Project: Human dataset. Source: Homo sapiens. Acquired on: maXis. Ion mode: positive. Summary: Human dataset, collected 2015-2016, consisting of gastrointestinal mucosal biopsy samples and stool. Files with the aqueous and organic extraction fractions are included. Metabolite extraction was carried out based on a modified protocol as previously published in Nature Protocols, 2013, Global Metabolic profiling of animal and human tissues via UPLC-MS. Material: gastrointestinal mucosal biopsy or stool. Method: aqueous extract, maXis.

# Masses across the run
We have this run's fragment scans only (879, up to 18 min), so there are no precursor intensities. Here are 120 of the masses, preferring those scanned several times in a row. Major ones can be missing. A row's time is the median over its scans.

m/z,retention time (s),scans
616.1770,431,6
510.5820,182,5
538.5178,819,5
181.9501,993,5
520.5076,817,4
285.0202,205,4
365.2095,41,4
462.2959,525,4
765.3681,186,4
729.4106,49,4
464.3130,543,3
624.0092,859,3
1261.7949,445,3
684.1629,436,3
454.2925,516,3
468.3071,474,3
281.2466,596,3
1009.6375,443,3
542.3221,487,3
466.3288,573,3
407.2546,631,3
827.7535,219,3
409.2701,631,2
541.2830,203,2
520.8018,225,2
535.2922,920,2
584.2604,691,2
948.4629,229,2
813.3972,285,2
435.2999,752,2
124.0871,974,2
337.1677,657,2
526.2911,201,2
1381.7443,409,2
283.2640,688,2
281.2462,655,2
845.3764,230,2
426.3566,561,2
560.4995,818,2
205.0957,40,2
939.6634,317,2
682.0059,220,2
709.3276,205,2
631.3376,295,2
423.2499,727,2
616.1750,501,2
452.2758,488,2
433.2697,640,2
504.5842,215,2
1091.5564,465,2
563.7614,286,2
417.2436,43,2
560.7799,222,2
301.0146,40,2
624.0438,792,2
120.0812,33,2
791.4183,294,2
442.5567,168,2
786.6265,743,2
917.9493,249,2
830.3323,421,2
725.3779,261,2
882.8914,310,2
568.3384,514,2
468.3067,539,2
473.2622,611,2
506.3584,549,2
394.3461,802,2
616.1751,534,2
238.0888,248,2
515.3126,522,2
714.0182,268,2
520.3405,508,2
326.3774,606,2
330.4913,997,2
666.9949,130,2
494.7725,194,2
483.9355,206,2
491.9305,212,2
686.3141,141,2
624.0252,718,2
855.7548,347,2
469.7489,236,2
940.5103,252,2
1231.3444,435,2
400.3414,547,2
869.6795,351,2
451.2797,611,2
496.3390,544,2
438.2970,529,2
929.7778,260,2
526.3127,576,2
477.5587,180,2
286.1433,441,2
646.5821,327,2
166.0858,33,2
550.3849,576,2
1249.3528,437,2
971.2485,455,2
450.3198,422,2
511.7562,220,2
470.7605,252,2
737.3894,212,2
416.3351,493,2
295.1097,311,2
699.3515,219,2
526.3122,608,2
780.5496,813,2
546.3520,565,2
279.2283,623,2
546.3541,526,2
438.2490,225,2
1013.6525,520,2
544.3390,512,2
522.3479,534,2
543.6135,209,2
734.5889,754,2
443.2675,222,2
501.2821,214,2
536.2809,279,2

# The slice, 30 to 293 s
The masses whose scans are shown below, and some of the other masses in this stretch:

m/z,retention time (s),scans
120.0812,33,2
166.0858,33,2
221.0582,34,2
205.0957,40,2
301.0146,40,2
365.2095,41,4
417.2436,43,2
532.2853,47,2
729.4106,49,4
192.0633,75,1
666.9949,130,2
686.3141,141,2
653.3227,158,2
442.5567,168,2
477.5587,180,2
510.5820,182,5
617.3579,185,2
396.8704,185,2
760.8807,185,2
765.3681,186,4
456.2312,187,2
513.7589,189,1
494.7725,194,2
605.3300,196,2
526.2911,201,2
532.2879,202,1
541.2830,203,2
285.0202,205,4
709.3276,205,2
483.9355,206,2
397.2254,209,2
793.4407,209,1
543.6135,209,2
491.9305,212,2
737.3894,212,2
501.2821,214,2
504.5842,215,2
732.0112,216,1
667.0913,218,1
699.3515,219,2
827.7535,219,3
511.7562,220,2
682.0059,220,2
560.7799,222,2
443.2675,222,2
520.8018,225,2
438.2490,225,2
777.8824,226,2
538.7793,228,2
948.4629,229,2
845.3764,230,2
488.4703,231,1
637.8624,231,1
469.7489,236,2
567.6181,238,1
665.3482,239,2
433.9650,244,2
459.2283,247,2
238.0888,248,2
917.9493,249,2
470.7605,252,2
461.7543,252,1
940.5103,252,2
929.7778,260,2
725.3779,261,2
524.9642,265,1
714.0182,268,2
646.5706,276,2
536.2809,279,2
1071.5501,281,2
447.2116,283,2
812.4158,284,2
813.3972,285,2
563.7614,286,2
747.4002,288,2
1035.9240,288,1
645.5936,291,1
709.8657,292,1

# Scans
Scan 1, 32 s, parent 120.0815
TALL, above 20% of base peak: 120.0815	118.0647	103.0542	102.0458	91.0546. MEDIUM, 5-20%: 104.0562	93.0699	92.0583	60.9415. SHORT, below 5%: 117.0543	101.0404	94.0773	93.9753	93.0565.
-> The ion is C8H10N+.

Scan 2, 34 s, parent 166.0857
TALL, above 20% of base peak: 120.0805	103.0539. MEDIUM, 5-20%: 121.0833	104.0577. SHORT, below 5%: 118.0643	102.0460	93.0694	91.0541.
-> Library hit: Phenylalanine; C9H11NO2; [M+H]+; NC(Cc1ccccc1)C(=O)O.

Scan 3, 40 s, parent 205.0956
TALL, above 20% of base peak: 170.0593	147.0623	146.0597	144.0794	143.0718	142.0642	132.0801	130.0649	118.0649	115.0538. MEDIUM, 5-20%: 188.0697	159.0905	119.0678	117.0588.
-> [M+H]+, C11H12N2O2, NC(Cc1c[nH]c2ccccc12)C(=O)O, Tryptophan [level 2]

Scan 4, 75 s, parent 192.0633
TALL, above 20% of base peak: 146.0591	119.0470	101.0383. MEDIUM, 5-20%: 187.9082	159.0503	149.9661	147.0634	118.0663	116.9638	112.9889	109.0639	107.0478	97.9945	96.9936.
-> By mass alone: 101.0383 C8H5+.

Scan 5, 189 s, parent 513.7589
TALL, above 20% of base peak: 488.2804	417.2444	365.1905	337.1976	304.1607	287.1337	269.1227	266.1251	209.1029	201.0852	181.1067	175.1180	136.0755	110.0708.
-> Not annotated.

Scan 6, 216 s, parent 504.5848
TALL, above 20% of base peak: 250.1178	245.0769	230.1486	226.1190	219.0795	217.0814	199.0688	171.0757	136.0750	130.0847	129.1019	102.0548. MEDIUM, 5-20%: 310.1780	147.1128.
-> By mass alone: 171.0757 C7H11N2O3+, 102.0548 C4H8NO2+.

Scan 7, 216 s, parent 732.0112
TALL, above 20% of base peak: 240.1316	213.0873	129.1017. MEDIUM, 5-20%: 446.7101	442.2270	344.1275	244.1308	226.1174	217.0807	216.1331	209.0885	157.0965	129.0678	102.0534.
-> No annotation.

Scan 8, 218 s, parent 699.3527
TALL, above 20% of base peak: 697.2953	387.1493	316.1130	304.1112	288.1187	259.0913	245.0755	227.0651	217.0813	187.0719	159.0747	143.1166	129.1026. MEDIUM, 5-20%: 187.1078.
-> Unassigned.

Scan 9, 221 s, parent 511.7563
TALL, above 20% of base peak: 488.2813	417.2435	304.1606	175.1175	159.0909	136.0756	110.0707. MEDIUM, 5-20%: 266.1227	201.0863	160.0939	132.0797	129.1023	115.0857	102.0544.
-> By mass alone: 159.0909 C10H11N2+, 115.0857 C5H11N2O+, 102.0544 C4H8NO2+.

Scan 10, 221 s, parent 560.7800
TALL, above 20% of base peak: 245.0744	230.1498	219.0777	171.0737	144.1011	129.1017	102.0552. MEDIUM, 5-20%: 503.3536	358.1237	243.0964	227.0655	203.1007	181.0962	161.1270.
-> By mass alone: 102.0552 C4H8NO2+.

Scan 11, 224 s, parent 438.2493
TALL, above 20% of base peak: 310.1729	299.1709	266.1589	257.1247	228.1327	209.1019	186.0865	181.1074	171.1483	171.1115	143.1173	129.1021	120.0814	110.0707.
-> Unknown.

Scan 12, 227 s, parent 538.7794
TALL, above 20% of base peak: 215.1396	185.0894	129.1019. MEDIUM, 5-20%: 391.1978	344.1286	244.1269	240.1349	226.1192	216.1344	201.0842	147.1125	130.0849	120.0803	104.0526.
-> No annotation.

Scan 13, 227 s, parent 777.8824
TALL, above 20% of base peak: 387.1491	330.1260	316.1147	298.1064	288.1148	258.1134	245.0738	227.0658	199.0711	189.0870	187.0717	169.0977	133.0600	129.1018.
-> No confident match or formula.

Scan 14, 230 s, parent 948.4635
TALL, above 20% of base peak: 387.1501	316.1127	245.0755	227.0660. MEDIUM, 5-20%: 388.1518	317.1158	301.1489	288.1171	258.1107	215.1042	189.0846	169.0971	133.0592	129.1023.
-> Unassigned.

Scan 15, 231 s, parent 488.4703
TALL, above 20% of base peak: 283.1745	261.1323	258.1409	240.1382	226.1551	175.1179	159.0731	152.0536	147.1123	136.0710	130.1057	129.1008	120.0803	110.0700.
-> By mass alone: 147.1123 C6H15N2O2+.

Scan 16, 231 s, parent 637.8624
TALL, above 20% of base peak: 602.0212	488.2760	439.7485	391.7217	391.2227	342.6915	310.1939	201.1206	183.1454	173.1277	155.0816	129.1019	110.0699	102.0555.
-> By mass alone: 102.0555 C4H8NO2+.

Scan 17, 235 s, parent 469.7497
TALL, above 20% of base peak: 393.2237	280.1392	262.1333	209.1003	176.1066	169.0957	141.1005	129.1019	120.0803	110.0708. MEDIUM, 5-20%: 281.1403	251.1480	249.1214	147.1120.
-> By mass alone: 147.1120 C6H15N2O2+.

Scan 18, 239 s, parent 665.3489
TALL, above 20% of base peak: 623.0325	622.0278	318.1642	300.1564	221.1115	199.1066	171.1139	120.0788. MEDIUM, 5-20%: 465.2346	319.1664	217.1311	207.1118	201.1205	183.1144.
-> C31H49N6O10+; most likely C31H48N6O10 as [M+H]+. No structure assigned. Likely class: Polypeptides. This scan alone may not settle the call.

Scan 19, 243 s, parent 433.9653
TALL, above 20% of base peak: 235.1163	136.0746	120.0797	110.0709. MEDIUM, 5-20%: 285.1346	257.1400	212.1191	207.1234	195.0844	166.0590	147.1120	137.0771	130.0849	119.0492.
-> By mass alone: 147.1120 C6H15N2O2+.

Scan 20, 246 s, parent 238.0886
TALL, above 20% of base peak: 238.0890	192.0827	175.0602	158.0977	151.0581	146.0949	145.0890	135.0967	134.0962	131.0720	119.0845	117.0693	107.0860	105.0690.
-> C12H16NO2S+; most likely C12H15NO2S as [M+H]+. No structure assigned.
Chance of each structure for C12H15NO2S [M+H]+:
2-(3,4-dimethylphenyl)-1,3-thiazolidine-4-carboxylic acid, Cc1ccc(C2NC(C(=O)O)CS2)cc1C: 0.16
2-(3,5-dimethylphenyl)-1,3-thiazolidine-4-carboxylic acid, Cc1cc(C)cc(C2NC(C(=O)O)CS2)c1: 0.16
something else: 0.68

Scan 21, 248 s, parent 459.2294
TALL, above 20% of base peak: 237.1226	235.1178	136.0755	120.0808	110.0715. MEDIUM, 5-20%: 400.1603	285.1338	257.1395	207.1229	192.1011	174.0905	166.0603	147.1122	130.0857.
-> By mass alone: 147.1122 C6H15N2O2+.

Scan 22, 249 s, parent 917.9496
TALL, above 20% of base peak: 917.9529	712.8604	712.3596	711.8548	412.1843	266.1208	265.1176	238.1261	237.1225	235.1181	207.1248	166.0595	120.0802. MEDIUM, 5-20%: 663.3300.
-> Unassigned.

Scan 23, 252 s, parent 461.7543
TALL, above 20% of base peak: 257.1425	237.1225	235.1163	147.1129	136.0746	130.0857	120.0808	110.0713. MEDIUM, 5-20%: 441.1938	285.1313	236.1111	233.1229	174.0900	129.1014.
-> Unknown.

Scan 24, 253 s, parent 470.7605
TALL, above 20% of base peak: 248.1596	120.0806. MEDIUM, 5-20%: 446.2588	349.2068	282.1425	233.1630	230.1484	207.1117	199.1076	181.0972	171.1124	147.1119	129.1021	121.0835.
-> By mass alone: 147.1119 C6H15N2O2+.

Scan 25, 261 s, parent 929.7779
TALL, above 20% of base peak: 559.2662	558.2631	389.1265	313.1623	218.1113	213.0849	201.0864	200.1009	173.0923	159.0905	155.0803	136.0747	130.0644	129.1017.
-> By mass alone: 130.0644 C9H8N+.

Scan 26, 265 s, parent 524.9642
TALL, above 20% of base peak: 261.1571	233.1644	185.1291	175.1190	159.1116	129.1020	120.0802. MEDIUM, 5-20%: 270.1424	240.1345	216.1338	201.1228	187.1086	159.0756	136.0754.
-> By mass alone: 159.0756 C6H11N2O3+.

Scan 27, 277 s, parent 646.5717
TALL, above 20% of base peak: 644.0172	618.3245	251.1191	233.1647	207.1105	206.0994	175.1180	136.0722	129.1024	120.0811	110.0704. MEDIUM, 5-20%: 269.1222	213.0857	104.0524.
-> By mass alone: 110.0704 C5H8N3+.

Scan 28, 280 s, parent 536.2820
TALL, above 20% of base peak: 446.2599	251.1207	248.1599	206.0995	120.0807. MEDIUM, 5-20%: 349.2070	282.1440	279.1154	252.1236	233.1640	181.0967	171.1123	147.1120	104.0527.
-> By mass alone: 147.1120 C6H15N2O2+.

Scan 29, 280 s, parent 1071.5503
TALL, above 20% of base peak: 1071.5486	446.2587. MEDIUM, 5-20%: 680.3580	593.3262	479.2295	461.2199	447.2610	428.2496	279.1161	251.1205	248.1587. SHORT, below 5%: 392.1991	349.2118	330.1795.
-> Tentatively CSCCC(N)C(=O)NC(Cc1ccccc1)C(=O)NC(CC(C)C)C(=O)NC(CO)C(=O)NC(Cc1ccccc1)C(=O)N1CCCC1C(=O)NC(C(=O)NC(C(=O)NC(CCCCN)C(=O)O)C(C)O)C(C)O or a related isomer (C51H78N10O13S, [M+H]+).

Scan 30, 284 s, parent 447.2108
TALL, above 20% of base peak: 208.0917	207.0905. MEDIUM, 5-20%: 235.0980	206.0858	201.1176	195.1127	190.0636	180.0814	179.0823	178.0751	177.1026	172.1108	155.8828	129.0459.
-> C24H26N6O3, seen as [M+H]+; assigned to Olmesartan, CCCc1nc(C(C)(C)O)c(C(=O)O)n1Cc1ccc(-c2ccccc2-c2nn[nH]n2)cc1. Likely class: Benzene and substituted derivatives.
Chance of each structure for C24H26N6O3 [M+H]+:
Olmesartan, CCCc1nc(C(C)(C)O)c(C(=O)O)n1Cc1ccc(-c2ccccc2-c2nn[nH]n2)cc1: 1.00
something else: 0.00

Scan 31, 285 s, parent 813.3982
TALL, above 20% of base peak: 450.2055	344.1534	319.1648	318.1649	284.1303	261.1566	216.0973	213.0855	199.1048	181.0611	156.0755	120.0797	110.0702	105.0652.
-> By mass alone: 105.0652 C3H9N2O2+.

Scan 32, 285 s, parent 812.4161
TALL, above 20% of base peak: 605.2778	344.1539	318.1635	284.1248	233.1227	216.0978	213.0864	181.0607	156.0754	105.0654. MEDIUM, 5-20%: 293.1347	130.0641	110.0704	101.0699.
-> By mass alone: 110.0704 C5H8N3+, 105.0654 C3H9N2O2+, 101.0699 C4H9N2O+.

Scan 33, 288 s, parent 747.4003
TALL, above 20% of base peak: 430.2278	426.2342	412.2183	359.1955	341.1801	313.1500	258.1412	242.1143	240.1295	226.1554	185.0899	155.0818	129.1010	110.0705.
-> C35H55N8O10+; most likely C35H54N8O10 as [M+H]+. No structure assigned. This scan alone may not settle the call.

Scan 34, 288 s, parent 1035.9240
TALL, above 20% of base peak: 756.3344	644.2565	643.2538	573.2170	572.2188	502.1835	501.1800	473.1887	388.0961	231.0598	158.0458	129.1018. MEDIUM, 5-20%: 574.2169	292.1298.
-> Unknown.

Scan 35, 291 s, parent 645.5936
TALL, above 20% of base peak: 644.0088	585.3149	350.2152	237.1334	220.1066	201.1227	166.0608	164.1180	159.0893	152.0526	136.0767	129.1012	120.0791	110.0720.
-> No confident match or formula.

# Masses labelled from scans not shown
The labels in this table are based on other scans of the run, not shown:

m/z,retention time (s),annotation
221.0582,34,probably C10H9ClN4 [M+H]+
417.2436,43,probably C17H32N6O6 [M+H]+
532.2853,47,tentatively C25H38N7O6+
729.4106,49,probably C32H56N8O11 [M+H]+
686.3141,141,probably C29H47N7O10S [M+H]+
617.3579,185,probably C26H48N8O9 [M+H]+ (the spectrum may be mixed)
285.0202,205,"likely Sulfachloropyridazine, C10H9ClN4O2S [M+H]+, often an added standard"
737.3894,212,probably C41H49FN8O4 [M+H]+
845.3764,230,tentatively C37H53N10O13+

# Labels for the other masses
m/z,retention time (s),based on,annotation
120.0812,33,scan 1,C8H10N+
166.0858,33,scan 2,"putatively Phenylalanine, C9H11NO2 [M+H]+"
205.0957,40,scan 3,"putatively Tryptophan, C11H12N2O2 [M+H]+"
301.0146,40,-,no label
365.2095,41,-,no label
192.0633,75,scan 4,no label
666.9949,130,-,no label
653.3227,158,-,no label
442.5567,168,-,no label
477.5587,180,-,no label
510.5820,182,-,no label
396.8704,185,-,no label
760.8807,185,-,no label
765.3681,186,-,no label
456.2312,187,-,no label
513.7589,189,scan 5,no label
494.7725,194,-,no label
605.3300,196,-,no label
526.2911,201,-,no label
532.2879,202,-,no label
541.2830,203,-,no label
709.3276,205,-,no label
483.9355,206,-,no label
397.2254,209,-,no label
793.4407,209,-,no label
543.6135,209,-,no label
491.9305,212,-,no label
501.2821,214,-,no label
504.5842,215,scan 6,no label
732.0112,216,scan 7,no label
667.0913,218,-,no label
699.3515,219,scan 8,no label
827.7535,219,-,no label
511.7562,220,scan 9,no label
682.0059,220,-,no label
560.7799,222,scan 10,no label
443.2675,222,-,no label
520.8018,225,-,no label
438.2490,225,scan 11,no label
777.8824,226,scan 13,no label
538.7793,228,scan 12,no label
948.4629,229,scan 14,no label
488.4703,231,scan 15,no label
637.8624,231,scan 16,no label
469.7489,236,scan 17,no label
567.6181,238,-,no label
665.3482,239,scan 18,probably C31H48N6O10 [M+H]+
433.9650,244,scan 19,no label
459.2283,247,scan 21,no label
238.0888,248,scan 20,probably C12H15NO2S [M+H]+
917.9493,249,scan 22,no label
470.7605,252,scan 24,no label
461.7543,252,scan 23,no label
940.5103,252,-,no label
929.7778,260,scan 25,no label
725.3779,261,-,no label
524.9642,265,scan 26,no label
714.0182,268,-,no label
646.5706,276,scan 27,no label
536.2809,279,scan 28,no label
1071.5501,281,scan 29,"tentatively CSCCC(N)C(=O)NC(Cc1ccccc1)C(=O)NC(CC(C)C)C(=O)NC(CO)C(=O)NC(Cc1ccccc1)C(=O)N1CCCC1C(=O)NC(C(=O)NC(C(=O)NC(CCCCN)C(=O)O)C(C)O)C(C)O or an isomer, C51H78N10O13S [M+H]+"
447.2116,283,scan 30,"Olmesartan, C24H26N6O3 [M+H]+"
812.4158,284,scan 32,no label
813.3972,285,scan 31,no label
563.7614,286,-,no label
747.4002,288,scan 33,probably C35H54N8O10 [M+H]+
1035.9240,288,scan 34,no label
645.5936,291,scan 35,no label
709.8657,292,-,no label